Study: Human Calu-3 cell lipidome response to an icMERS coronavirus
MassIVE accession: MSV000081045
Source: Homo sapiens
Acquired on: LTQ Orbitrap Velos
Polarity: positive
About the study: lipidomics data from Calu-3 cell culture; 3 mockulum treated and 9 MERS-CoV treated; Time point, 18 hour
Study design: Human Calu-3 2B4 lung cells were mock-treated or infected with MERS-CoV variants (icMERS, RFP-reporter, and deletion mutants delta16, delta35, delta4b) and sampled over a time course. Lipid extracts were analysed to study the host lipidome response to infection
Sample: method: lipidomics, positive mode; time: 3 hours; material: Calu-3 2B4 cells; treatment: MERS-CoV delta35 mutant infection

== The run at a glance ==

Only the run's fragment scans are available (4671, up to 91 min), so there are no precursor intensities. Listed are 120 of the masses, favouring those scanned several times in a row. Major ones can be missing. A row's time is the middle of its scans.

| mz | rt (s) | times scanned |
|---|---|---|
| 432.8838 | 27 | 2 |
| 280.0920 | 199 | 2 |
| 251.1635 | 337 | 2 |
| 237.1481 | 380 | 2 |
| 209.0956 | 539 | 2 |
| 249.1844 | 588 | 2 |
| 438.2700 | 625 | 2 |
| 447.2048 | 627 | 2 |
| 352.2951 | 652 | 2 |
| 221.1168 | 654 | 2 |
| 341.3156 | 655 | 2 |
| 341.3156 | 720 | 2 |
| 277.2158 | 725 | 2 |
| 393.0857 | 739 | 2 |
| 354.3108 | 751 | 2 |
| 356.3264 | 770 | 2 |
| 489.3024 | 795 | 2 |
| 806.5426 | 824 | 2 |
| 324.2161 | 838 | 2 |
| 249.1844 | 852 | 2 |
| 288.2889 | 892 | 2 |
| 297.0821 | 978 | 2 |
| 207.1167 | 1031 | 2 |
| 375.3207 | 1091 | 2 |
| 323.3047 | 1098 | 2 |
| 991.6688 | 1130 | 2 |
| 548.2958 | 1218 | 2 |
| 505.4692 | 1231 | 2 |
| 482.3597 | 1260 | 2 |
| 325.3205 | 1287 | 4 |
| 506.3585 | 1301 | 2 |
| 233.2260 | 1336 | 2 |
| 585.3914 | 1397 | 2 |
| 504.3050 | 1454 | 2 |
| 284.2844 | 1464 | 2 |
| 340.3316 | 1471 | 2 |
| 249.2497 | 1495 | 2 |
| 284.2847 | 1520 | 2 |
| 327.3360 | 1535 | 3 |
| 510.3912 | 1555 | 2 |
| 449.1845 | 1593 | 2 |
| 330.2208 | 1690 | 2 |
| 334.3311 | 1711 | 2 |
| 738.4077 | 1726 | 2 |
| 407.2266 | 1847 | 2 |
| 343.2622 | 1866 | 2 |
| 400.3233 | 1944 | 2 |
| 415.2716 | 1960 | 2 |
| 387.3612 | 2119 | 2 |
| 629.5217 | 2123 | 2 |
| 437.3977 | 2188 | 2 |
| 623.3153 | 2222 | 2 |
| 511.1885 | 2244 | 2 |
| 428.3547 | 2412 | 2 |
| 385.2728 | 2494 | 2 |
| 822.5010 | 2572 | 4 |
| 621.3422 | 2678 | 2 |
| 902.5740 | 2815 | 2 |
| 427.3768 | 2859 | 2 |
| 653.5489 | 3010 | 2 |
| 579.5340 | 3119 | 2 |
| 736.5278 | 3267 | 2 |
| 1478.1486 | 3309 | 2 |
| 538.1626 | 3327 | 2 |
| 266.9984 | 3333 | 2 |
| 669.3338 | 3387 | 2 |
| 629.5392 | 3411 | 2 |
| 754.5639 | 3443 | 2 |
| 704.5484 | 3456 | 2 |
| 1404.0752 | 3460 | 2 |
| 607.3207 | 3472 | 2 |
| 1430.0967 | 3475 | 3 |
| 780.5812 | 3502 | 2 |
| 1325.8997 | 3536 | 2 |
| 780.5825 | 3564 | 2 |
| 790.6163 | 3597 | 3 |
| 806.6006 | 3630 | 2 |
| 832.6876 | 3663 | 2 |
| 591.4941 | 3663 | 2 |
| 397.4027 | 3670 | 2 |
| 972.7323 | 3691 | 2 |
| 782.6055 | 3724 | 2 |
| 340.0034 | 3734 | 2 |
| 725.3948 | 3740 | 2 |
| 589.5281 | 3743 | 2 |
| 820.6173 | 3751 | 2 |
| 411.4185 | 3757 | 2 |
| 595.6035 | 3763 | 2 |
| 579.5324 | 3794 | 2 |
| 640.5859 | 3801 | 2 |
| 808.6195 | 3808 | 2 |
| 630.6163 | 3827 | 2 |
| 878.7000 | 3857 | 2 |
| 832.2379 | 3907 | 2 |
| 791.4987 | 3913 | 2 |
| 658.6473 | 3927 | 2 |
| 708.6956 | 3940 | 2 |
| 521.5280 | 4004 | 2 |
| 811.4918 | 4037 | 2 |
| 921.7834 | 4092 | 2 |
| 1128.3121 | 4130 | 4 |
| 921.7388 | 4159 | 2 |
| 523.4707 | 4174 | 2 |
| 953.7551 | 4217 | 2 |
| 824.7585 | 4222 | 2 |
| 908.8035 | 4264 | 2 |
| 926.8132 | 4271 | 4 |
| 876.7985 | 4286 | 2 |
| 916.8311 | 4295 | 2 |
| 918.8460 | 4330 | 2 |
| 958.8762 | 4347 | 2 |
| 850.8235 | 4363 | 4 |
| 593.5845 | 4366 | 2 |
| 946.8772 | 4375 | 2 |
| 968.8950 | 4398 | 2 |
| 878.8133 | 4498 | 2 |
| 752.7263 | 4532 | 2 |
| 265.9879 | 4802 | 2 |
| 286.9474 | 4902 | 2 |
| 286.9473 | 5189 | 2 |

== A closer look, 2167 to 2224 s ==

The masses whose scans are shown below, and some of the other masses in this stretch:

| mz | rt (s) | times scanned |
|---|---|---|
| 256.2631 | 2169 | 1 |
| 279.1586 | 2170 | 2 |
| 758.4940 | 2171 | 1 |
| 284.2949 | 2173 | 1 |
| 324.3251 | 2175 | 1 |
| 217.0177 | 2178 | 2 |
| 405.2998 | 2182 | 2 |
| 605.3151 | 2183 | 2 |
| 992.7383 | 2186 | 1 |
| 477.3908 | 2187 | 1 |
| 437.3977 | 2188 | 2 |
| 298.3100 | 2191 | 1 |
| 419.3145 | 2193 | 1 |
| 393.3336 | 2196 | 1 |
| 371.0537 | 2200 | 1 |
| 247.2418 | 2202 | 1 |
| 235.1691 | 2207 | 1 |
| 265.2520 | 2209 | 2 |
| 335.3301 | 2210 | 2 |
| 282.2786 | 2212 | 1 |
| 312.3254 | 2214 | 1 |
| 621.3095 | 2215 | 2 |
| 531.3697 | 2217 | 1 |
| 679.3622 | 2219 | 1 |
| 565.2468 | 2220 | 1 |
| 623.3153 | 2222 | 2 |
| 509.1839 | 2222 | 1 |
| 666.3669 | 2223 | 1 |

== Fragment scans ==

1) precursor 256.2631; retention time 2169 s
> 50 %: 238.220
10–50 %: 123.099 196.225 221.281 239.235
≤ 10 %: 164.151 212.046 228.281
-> Tentative composition C16H34NO+. Some main peaks are unassigned, so the spectrum may be mixed.

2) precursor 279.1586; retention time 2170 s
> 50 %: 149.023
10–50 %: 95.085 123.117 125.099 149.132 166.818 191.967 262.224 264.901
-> C16H23O4+; most likely C16H22O4 as [M+H]+. No structure assigned. (p = 0.92).
Peak assignments: 95.085: C7H11+; 123.117: C9H15+; 149.023: C8H5O3+; 149.132: C11H17+

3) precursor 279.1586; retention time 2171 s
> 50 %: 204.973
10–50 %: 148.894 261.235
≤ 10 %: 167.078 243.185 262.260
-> The ion is C16H23O4+. A better scan would help confirm this. Some main peaks are unassigned, so the spectrum may be mixed.

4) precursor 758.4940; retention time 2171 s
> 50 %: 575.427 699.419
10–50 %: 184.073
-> A weak lead: PC 30:1;O2, C38H74NO10P, [M+Na]+. (p = 0.92).
Peak assignments: 575.427: C33H60NaO6+; 699.419: C35H65NaO10P+ (C3H9N lost)

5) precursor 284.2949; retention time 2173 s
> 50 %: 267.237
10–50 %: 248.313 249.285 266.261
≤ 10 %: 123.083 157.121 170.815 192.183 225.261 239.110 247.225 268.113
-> Tentative composition C18H38NO+. A better scan would help confirm this. Some main peaks are unassigned, so the spectrum may be mixed.

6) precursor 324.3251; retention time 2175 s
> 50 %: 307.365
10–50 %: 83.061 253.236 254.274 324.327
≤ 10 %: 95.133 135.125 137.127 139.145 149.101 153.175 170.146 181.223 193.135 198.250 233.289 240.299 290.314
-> The ion is C21H42NO+. A better scan would help confirm this. Some main peaks are unassigned, so the spectrum may be mixed.

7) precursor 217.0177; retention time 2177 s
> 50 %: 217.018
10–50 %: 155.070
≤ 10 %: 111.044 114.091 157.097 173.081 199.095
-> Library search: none. Formula: undetermined. Low-mass fragments fit 111.044 C6H7O2+.

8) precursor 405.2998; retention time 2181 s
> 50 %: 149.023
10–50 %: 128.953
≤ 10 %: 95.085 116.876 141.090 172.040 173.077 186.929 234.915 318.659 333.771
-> Tentative composition C25H41O4+. (p = 0.73). Class: Benzene and substituted derivatives. A better scan would help confirm this.
Peak assignments: 95.085: C7H11+; 141.090: C8H13O2+; 149.023: C8H5O3+

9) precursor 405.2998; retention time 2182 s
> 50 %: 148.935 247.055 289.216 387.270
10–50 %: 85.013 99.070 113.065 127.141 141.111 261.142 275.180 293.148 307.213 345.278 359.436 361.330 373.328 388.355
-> Tentative composition C25H41O4+. A better scan would help confirm this. Some main peaks are unassigned, so the spectrum may be mixed.

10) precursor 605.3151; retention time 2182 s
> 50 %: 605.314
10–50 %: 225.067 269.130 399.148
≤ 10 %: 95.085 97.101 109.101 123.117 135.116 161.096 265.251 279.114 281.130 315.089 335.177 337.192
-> Tentatively Bis (2,4-di-tert-butylphenyl) pentaerythritol diphosphite, CC(C)(C)c1ccc(OP2OCC3(CO2)COP(Oc2ccc(C(C)(C)C)cc2C(C)(C)C)OC3)c(C(C)(C)C)c1 (C33H50O6P2, [M+H]+). (p = 0.53).
Peak assignments: 95.085: C7H11+; 97.101: C7H13+; 109.101: C8H13+; 123.117: C9H15+; 135.116: C10H15+; 161.096: C11H13O+; 225.067: C11H14O3P+; 265.251: C18H33O+; 269.130: C14H22O3P+; 279.114: C15H20O3P+; 281.130: C15H22O3P+; 335.177: C19H28O3P+; 337.192: C19H30O3P+; 399.148: C19H29O5P2+; 605.314: C33H51O6P2+ (precursor)
Possible structures for C33H50O6P2 [M+H]+ (probability): Bis (2,4-di-tert-butylphenyl) pentaerythritol diphosphite, CC(C)(C)c1ccc(OP2OCC3(CO2)COP(Oc2ccc(C(C)(C)C)cc2C(C)(C)C)OC3)c(C(C)(C)C)c1 53%; CC(C)Cc1ccc(OP2OCC3(CO2)COP(Oc2ccc(C(C)(C)C)cc2C(C)(C)C)OC3)c(C(C)(C)C)c1 4%; not listed 43%

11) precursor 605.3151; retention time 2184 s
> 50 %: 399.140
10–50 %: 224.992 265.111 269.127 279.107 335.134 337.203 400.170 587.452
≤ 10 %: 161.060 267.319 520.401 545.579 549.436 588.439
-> Tentative composition C33H51O6P2+. A better scan would help confirm this. Some main peaks are unassigned, so the spectrum may be mixed.

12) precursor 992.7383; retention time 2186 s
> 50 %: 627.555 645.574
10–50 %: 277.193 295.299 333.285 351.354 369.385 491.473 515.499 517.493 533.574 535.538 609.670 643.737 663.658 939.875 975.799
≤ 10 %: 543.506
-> Tentative composition C57H102NO12+. A better scan would help confirm this.

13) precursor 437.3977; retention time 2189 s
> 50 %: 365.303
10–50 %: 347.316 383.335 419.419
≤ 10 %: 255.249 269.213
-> Tentative composition C28H53O3+. A better scan would help confirm this. (p = 0.71).
Peak assignments: 365.303: C23H41O3+ (C5H12 lost)

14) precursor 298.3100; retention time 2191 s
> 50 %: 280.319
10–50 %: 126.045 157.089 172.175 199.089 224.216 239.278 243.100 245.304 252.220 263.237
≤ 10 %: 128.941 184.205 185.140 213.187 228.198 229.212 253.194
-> Tentative composition C19H40NO+. Some main peaks are unassigned, so the spectrum may be mixed.

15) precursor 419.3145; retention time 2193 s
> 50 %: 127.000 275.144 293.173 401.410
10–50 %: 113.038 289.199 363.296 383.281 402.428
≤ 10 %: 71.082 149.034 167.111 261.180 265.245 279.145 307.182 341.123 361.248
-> The ion is C26H43O4+. A better scan would help confirm this. Some main peaks are unassigned, so the spectrum may be mixed.

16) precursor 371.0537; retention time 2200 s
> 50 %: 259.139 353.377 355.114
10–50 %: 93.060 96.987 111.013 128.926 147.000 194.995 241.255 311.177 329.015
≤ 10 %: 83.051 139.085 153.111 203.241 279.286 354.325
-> Likely metal adduct ion. A better scan would help confirm this. (p = 0.76)

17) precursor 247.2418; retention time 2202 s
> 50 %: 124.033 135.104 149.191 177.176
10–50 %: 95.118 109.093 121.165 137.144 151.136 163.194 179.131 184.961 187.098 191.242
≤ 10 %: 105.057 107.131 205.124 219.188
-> The ion is C18H31+. A better scan would help confirm this. Some main peaks are unassigned, so the spectrum may be mixed.

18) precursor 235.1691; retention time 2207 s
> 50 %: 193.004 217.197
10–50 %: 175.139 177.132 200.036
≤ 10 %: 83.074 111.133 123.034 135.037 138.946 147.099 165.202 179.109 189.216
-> Tentative composition C15H23O2+. A better scan would help confirm this. Some main peaks are unassigned, so the spectrum may be mixed.

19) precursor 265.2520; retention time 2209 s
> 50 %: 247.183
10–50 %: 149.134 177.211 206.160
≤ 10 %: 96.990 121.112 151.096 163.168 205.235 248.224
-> The ion is C18H33O+. A better scan would help confirm this. Some main peaks are unassigned, so the spectrum may be mixed.

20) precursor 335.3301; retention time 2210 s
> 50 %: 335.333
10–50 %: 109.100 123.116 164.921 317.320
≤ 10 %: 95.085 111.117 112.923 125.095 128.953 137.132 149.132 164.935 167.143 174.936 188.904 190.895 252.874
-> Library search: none. Ranked ion formulas (unconfirmed): C23H43O+ 0.92. Under C23H43O+: assigned product ions: 317.320 C23H41+, 167.143 C11H19O+, 149.132 C11H17+, 137.132 C10H17+, 123.116 C9H15+, 111.117 C8H15+, 109.100 C8H13+, 95.085 C7H11+. Mass differences fit H2O to 317.320.

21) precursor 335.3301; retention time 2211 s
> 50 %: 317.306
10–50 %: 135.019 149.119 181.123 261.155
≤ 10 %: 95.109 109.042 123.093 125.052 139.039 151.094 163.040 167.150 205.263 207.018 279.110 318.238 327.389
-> The ion is C23H43O+. A better scan would help confirm this. Some main peaks are unassigned, so the spectrum may be mixed.

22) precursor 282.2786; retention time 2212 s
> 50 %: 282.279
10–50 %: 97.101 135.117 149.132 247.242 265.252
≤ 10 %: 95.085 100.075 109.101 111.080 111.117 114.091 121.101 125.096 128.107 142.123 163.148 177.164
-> A weak lead: FA 18:1 amide, C18H35NO, [M+H]+. (p = 0.61).
Peak assignments: 95.085: C7H11+; 97.101: C7H13+; 100.075: C5H10NO+; 109.101: C8H13+; 111.080: C7H11O+; 111.117: C8H15+; 114.091: C6H12NO+; 121.101: C9H13+; 125.096: C8H13O+; 128.107: C7H14NO+; 135.117: C10H15+; 142.123: C8H16NO+; 149.132: C11H17+; 247.242: C18H31+ (H2O + NH3 lost); 265.252: C18H33O+ (NH3 lost); 282.279: C18H36NO+ (precursor)

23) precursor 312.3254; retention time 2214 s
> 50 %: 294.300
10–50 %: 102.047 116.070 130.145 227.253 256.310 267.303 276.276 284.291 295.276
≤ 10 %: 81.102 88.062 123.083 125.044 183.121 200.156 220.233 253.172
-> Tentative composition C20H42NO+.

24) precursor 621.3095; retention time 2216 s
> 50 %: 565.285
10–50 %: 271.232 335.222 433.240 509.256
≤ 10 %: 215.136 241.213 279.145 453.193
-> C33H51O7P2+; most likely C33H50O7P2 as [M+H]+. No structure assigned. (p = 0.89). Class: Benzene and substituted derivatives. A better scan would help confirm this.
Peak assignments: 335.222: C20H31O4+; 509.256: C27H43O5P2+; 565.285: C30H47O6P2+ (C3H4O lost)
Possible structures for C33H50O7P2 [M+H]+ (probability): CC(C)(C)c1ccc(OP2OCC3(CO2)COP(=O)(Oc2ccc(C(C)(C)C)cc2C(C)(C)C)OC3)c(C(C)(C)C)c1 29%; CC(C)(C)c1ccc(OP2(=O)OCC3(CO2)COP(=O)(c2ccc(C(C)(C)C)cc2C(C)(C)C)OC3)c(C(C)(C)C)c1 (in silico) 3%; not listed 68%

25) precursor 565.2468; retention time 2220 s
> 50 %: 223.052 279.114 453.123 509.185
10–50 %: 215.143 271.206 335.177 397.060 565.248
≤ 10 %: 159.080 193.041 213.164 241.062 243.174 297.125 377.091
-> Tentative composition C29H43O7P2+. (p = 0.58).
Peak assignments: 159.080: C11H11O+; 213.164: C16H21+; 215.143: C15H19O+; 223.052: C11H12O3P+; 241.062: C11H14O4P+; 243.174: C17H23O+; 271.206: C19H27O+; 279.114: C15H20O3P+; 297.125: C15H22O4P+; 335.177: C19H28O3P+; 377.091: C15H23O7P2+; 397.060: C17H19O7P2+; 453.123: C21H27O7P2+; 509.185: C25H35O7P2+ (C4H8 lost); 565.248: C29H43O7P2+ (precursor)

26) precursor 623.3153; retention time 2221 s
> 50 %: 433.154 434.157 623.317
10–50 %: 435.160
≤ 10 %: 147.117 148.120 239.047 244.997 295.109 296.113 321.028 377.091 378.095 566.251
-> Tentative composition C33H51O7P2+. The selected precursor is its M+2 isotope peak.

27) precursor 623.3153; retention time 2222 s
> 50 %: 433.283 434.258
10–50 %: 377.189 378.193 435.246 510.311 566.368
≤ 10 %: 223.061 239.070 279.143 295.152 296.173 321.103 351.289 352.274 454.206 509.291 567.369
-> Tentative composition C33H51O7P2+. The selected precursor is its M+2 isotope peak.

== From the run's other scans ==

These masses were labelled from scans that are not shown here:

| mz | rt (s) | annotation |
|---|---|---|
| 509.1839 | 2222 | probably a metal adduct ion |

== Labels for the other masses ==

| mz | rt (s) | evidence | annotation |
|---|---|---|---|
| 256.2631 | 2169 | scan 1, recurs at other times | tentatively C16H34NO+ (the spectrum may be mixed) (perhaps background, or a peak's tail) |
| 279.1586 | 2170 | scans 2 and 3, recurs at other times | probably C16H22O4 [M+H]+ (perhaps background, or a peak's tail) |
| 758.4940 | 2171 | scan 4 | tentatively PC 30:1;O2, C38H74NO10P [M+Na]+ |
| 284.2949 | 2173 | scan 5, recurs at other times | tentatively C18H38NO+ (the spectrum may be mixed) (perhaps background, or a peak's tail) |
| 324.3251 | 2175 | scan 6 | probably C21H42NO+ (the spectrum may be mixed) |
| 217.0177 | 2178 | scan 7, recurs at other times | unknown (perhaps background, or a peak's tail) |
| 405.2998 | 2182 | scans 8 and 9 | tentatively C25H41O4+ |
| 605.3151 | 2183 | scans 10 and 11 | tentatively Bis (2,4-di-tert-butylphenyl) pentaerythritol diphosphite, C33H50O6P2 [M+H]+, usually a lab contaminant |
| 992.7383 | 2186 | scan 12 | tentatively C57H102NO12+ |
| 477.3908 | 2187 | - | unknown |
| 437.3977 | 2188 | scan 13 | tentatively C28H53O3+ |
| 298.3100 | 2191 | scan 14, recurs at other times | tentatively C19H40NO+ (the spectrum may be mixed) (perhaps background, or a peak's tail) |
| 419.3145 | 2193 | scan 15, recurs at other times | probably C26H43O4+ (the spectrum may be mixed) (perhaps background, or a peak's tail) |
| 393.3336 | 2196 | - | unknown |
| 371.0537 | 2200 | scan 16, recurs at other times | probably a metal adduct ion (perhaps background, or a peak's tail) |
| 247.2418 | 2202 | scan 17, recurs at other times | probably C18H31+ (the spectrum may be mixed) (perhaps background, or a peak's tail) |
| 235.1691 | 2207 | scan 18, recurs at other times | tentatively C15H23O2+ (the spectrum may be mixed) (perhaps background, or a peak's tail) |
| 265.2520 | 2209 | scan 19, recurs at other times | probably C18H33O+ (the spectrum may be mixed) (perhaps background, or a peak's tail) |
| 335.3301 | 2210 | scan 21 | probably C23H43O+ (the spectrum may be mixed) |
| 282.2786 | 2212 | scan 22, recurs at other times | tentatively FA 18:1 amide, C18H35NO [M+H]+, usually a lab contaminant (perhaps background, or a peak's tail) |
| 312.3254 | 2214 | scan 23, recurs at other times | tentatively C20H42NO+ (perhaps background, or a peak's tail) |
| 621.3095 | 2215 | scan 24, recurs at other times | probably C33H50O7P2 [M+H]+ (perhaps background, or a peak's tail) |
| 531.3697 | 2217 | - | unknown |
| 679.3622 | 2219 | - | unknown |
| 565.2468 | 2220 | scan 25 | tentatively C29H43O7P2+ |
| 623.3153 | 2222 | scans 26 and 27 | perhaps an isotope peak of C33H51O7P2+ |
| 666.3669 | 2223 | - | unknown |